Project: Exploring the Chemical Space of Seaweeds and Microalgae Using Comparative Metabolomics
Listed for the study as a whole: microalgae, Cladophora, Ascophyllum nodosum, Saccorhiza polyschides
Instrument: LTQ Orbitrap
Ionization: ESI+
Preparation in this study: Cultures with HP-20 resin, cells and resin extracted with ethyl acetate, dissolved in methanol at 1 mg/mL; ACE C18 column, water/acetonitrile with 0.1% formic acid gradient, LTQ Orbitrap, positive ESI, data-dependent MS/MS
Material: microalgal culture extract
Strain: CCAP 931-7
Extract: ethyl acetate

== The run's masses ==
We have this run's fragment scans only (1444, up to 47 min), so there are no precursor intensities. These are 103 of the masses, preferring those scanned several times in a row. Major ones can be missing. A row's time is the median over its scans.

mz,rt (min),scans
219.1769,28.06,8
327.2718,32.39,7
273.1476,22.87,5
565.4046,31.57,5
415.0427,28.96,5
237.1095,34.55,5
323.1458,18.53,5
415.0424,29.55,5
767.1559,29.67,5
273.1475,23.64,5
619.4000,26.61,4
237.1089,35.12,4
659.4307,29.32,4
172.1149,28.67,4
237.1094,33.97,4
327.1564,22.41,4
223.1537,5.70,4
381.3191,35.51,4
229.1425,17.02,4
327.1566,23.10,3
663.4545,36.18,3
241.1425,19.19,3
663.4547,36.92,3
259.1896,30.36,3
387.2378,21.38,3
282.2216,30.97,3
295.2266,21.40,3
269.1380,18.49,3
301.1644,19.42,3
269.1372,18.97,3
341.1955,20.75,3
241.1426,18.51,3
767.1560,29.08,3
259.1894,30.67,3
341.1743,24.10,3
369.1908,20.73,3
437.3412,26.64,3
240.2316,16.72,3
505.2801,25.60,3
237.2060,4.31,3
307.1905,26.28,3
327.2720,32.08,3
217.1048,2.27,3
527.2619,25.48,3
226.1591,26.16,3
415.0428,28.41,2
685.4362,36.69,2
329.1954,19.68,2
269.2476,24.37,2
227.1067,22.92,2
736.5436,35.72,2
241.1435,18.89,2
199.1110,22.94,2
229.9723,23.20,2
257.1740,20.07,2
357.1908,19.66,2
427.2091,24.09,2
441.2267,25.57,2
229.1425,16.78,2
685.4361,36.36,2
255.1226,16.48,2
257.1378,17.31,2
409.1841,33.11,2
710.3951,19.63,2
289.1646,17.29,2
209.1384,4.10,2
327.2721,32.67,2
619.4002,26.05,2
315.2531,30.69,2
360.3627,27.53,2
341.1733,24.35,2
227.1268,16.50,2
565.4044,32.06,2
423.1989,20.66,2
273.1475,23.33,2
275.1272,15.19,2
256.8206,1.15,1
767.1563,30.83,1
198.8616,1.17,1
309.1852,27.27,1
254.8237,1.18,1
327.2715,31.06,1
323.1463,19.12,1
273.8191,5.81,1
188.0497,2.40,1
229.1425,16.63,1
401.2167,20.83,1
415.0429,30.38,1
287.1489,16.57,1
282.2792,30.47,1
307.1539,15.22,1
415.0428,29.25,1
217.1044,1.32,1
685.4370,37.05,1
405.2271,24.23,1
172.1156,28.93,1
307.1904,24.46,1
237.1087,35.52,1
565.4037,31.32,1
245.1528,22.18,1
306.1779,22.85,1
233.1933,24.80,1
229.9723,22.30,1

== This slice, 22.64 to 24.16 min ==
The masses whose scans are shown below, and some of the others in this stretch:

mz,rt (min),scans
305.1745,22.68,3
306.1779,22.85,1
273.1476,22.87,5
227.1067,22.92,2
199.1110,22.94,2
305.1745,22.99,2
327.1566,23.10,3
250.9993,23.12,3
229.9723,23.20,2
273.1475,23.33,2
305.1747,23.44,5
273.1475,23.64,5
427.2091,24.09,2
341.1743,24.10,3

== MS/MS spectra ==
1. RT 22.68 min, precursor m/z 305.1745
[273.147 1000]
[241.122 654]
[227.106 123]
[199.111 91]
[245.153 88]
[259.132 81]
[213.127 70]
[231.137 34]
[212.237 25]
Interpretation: The ion is C18H25O4+.

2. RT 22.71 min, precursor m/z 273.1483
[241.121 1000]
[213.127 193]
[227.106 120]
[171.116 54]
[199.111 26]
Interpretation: Ion formula probably C17H21O3+.
Peak formulas, by exact mass:
- 171.116 = C13H15+ loss of C4H6O3
- 213.127 = C15H17O+ loss of C2H4O2
- 227.106 = C15H15O2+ loss of C2H6O
- 241.121 = C16H17O2+ loss of CH4O

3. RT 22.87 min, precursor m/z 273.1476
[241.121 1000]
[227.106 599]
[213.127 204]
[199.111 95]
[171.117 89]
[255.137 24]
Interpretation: Ion formula probably C17H21O3+.
Peak formulas, by exact mass:
- 171.117 = C13H15+ loss of C4H6O3
- 199.111 = C14H15O+ loss of C3H6O2
- 213.127 = C15H17O+ loss of C2H4O2
- 227.106 = C15H15O2+ loss of C2H6O
- 241.121 = C16H17O2+ loss of CH4O

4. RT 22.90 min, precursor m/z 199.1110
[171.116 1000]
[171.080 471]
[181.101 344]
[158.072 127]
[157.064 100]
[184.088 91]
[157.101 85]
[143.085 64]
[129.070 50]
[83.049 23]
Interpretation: Ion formula probably C14H15O+.
Peak formulas, by exact mass:
- 129.070 = C10H9+ loss of C4H6O
- 143.085 = C11H11+ loss of C3H4O
- 157.064 = C11H9O+ loss of C3H6
- 157.101 = C12H13+ loss of C2H2O
- 158.072 = C11H10O+•
- 171.080 = C12H11O+ loss of C2H4
- 171.116 = C13H15+ loss of CO
- 181.101 = C14H13+ loss of H2O

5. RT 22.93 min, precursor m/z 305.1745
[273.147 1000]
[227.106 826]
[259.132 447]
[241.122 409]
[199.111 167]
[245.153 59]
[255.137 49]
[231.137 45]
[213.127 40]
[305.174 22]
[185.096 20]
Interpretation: The ion is C18H25O4+.
Peak formulas, by exact mass:
- 199.111 = C14H15O+ loss of C4H10O3
- 213.127 = C15H17O+ loss of C3H8O3
- 227.106 = C15H15O2+
- 231.137 = C15H19O2+ loss of C3H6O2
- 241.122 = C16H17O2+
- 245.153 = C16H21O2+ loss of C2H4O2
- 255.137 = C17H19O2+
- 259.132 = C16H19O3+ loss of C2H6O
- 305.174 = precursor

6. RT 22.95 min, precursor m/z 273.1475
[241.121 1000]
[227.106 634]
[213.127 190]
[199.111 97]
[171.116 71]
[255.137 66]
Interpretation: Ion formula probably C17H21O3+.
Peak formulas, by exact mass:
- 171.116 = C13H15+ loss of C4H6O3
- 199.111 = C14H15O+ loss of C3H6O2
- 213.127 = C15H17O+ loss of C2H4O2
- 241.121 = C16H17O2+ loss of CH4O
- 255.137 = C17H19O2+ loss of H2O

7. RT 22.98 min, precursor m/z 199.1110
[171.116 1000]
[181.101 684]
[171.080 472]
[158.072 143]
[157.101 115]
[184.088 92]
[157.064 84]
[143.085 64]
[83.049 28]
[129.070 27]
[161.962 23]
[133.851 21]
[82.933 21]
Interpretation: Ion formula probably C14H15O+.
Peak formulas, by exact mass:
- 143.085 = C11H11+ loss of C3H4O
- 157.064 = C11H9O+ loss of C3H6
- 157.101 = C12H13+ loss of C2H2O
- 158.072 = C11H10O+•
- 171.080 = C12H11O+ loss of C2H4
- 171.116 = C13H15+ loss of CO
- 181.101 = C14H13+ loss of H2O

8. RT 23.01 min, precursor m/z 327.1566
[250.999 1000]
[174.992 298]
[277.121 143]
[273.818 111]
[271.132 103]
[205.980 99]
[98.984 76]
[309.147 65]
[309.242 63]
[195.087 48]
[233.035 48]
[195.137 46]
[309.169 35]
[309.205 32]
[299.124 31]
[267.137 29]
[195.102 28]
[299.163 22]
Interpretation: The ion is C18H24NaO4+. Another ion of the same compound would help confirm this. Some main peaks are unassigned, so the spectrum may be mixed.

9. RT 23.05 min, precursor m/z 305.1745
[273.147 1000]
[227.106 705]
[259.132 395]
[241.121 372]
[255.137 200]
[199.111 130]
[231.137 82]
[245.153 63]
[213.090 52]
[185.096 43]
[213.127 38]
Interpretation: The ion is C18H25O4+.

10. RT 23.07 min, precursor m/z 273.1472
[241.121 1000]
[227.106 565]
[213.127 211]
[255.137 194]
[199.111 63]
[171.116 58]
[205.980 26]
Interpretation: Ion formula probably C17H21O3+.

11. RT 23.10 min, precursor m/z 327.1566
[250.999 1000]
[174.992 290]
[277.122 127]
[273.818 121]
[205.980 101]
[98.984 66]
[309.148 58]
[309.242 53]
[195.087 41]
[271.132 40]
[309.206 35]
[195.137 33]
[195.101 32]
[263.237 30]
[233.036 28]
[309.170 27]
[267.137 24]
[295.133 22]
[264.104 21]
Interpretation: The ion is C18H24NaO4+. Another ion of the same compound would help confirm this. Some main peaks are unassigned, so the spectrum may be mixed.

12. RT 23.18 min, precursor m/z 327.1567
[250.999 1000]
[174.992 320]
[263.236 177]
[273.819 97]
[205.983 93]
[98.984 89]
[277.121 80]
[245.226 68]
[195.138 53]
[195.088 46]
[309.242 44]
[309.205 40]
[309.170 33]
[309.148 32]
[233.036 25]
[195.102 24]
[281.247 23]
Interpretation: The ion is C18H24NaO4+. Another ion of the same compound would help confirm this. Some main peaks are unassigned, so the spectrum may be mixed.

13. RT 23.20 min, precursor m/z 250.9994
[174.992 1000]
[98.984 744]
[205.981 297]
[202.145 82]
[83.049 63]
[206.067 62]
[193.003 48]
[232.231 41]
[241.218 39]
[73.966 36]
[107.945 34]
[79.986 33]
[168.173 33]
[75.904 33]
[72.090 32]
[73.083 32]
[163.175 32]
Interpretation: Ion formula probably C6H14Cl2O4P+.
Possible structures for C6H13Cl2O4P [M+H]+ (probability):
- Bis-(1-chloro-2-propyl) phosphate, CC(CCl)OP(=O)(O)OC(C)CCl: 0.43
- other: 0.57
Peak formulas, by exact mass:
- 83.049 = C5H7O+

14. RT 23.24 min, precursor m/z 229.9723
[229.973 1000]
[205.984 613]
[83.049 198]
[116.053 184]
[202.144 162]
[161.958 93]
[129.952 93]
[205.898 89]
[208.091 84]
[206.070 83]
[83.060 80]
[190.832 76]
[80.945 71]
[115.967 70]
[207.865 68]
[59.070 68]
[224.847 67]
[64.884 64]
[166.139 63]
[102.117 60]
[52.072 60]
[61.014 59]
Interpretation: No confident formula. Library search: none.

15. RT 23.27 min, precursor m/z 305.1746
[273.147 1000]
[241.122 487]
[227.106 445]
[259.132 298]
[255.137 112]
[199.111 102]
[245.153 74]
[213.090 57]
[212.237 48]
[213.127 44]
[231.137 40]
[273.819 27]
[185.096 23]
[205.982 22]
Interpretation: The ion is C18H25O4+.
Peak formulas, by exact mass:
- 199.111 = C14H15O+ loss of C4H10O3
- 213.127 = C15H17O+ loss of C3H8O3
- 227.106 = C15H15O2+
- 231.137 = C15H19O2+ loss of C3H6O2
- 241.122 = C16H17O2+
- 245.153 = C16H21O2+ loss of C2H4O2
- 255.137 = C17H19O2+
- 259.132 = C16H19O3+ loss of C2H6O

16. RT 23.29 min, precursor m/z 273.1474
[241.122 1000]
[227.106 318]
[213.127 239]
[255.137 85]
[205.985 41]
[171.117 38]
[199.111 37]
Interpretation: Ion formula probably C17H21O3+.
Peak formulas, by exact mass:
- 213.127 = C15H17O+ loss of C2H4O2
- 227.106 = C15H15O2+ loss of C2H6O
- 241.122 = C16H17O2+ loss of CH4O
- 255.137 = C17H19O2+ loss of H2O

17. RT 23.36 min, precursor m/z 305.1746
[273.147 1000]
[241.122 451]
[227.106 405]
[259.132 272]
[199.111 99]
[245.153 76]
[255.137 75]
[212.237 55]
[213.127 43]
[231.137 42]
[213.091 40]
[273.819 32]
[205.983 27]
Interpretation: The ion is C18H25O4+.
Peak formulas, by exact mass:
- 199.111 = C14H15O+ loss of C4H10O3
- 213.127 = C15H17O+ loss of C3H8O3
- 227.106 = C15H15O2+
- 231.137 = C15H19O2+ loss of C3H6O2
- 241.122 = C16H17O2+
- 245.153 = C16H21O2+ loss of C2H4O2
- 255.137 = C17H19O2+
- 259.132 = C16H19O3+ loss of C2H6O

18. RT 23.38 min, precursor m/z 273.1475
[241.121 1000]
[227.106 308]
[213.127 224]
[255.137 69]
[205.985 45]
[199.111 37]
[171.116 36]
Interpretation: Ion formula probably C17H21O3+.
Peak formulas, by exact mass:
- 213.127 = C15H17O+ loss of C2H4O2
- 227.106 = C15H15O2+ loss of C2H6O
- 241.121 = C16H17O2+ loss of CH4O
- 255.137 = C17H19O2+ loss of H2O

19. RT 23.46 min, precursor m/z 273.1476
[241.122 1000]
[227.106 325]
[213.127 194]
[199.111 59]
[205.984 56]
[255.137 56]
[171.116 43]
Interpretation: Ion formula probably C17H21O3+.
Peak formulas, by exact mass:
- 171.116 = C13H15+ loss of C4H6O3
- 199.111 = C14H15O+ loss of C3H6O2
- 213.127 = C15H17O+ loss of C2H4O2
- 227.106 = C15H15O2+ loss of C2H6O
- 241.122 = C16H17O2+ loss of CH4O
- 255.137 = C17H19O2+ loss of H2O

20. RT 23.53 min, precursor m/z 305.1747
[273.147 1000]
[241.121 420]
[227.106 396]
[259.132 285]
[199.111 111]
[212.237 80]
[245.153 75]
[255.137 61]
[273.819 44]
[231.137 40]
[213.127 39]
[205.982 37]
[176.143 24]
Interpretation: The ion is C18H25O4+.
Peak formulas, by exact mass:
- 199.111 = C14H15O+ loss of C4H10O3
- 227.106 = C15H15O2+
- 231.137 = C15H19O2+ loss of C3H6O2
- 241.121 = C16H17O2+
- 245.153 = C16H21O2+ loss of C2H4O2
- 255.137 = C17H19O2+
- 259.132 = C16H19O3+ loss of C2H6O

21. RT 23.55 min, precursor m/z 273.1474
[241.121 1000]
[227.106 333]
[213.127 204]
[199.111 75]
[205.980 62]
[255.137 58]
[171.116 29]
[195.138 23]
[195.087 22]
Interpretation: Ion formula probably C17H21O3+.
Peak formulas, by exact mass:
- 199.111 = C14H15O+ loss of C3H6O2
- 213.127 = C15H17O+ loss of C2H4O2
- 227.106 = C15H15O2+ loss of C2H6O
- 241.121 = C16H17O2+ loss of CH4O
- 255.137 = C17H19O2+ loss of H2O

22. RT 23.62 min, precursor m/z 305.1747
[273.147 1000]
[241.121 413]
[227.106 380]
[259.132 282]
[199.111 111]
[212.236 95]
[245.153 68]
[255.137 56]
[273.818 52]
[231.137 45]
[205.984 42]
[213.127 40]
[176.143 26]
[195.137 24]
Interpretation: The ion is C18H25O4+.
Peak formulas, by exact mass:
- 199.111 = C14H15O+ loss of C4H10O3
- 213.127 = C15H17O+ loss of C3H8O3
- 227.106 = C15H15O2+
- 231.137 = C15H19O2+ loss of C3H6O2
- 241.121 = C16H17O2+
- 245.153 = C16H21O2+ loss of C2H4O2
- 255.137 = C17H19O2+
- 259.132 = C16H19O3+ loss of C2H6O

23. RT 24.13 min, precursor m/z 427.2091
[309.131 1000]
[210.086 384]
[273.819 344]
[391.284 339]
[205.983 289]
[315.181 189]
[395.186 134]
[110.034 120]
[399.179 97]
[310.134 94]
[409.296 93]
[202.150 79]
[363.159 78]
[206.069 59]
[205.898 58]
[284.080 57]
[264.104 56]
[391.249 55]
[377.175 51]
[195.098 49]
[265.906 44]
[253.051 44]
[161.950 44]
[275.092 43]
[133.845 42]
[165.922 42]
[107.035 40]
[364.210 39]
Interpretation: Ion C23H32NaO6+, likely [M+Na]+ of C23H32O6; structure open. Another ion of the same compound would help confirm this.
Peak formulas, by exact mass:
- 275.092 = C15H15O5+ loss of C8H17NaO
- 309.131 = C14H22NaO6+ loss of C9H10
- 315.181 = C16H27O6+ loss of C7H5Na

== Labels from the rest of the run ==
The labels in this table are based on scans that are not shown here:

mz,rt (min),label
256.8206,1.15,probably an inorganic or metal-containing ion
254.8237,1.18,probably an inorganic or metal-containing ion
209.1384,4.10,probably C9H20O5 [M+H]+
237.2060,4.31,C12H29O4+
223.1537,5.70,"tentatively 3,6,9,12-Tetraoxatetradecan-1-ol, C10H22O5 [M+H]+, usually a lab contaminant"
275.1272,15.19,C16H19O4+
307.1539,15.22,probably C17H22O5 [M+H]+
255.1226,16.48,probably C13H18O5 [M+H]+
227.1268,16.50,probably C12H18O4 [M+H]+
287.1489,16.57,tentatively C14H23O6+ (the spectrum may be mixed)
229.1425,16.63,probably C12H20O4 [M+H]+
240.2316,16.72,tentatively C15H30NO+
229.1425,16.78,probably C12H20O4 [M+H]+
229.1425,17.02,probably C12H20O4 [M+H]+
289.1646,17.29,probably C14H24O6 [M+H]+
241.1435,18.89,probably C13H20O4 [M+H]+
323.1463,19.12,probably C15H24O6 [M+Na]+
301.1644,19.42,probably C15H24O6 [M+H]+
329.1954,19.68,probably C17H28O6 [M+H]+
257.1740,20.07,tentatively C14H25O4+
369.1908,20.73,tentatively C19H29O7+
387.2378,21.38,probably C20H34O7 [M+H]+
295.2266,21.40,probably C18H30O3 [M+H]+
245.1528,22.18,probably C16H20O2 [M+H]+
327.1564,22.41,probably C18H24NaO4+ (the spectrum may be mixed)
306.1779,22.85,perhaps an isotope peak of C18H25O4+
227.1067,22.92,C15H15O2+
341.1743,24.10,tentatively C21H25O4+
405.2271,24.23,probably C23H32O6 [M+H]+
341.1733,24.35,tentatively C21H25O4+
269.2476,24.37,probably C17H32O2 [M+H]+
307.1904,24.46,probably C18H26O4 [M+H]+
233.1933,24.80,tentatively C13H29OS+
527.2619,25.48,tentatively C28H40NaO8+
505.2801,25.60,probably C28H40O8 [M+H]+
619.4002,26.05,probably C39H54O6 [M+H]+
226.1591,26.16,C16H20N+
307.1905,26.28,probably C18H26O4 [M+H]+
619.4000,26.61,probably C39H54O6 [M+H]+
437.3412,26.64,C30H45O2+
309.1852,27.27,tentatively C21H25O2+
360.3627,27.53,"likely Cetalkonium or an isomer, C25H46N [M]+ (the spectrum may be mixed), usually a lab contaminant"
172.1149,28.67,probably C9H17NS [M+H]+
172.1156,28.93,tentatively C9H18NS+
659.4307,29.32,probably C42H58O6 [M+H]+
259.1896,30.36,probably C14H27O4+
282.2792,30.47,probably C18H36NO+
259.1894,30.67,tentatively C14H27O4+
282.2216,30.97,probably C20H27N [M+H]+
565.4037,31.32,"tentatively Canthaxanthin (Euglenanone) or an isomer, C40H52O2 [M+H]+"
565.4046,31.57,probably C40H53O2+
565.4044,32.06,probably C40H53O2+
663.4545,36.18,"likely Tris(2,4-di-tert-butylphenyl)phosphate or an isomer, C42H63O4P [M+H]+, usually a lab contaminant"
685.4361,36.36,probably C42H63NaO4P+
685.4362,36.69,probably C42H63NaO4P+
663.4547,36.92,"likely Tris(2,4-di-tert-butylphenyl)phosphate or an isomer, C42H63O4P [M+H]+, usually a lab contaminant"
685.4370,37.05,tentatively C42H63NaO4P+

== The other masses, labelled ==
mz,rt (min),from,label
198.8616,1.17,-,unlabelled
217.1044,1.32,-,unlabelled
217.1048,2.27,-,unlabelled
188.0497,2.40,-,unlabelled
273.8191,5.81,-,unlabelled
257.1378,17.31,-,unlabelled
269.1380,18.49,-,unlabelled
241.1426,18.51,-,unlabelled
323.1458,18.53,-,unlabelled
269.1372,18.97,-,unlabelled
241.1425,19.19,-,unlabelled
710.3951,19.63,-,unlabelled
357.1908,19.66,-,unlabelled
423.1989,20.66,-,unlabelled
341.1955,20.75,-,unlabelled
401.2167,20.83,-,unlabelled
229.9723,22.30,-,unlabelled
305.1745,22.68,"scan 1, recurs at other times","probably C18H25O4+ (perhaps background, or a peak's tail)"
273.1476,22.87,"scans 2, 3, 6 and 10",tentatively C17H21O3+
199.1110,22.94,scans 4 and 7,tentatively C14H15O+
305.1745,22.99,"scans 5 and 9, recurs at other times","C18H25O4+ (perhaps background, or a peak's tail)"
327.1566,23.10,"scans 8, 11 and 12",probably C18H24NaO4+ (the spectrum may be mixed)
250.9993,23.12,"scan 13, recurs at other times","tentatively C6H14Cl2O4P+ (perhaps background, or a peak's tail)"
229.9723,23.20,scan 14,unlabelled
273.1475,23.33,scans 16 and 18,tentatively C17H21O3+
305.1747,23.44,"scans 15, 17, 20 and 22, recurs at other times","C18H25O4+ (perhaps background, or a peak's tail)"
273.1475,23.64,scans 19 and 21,tentatively C17H21O3+
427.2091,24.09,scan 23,probably C23H32O6 [M+Na]+
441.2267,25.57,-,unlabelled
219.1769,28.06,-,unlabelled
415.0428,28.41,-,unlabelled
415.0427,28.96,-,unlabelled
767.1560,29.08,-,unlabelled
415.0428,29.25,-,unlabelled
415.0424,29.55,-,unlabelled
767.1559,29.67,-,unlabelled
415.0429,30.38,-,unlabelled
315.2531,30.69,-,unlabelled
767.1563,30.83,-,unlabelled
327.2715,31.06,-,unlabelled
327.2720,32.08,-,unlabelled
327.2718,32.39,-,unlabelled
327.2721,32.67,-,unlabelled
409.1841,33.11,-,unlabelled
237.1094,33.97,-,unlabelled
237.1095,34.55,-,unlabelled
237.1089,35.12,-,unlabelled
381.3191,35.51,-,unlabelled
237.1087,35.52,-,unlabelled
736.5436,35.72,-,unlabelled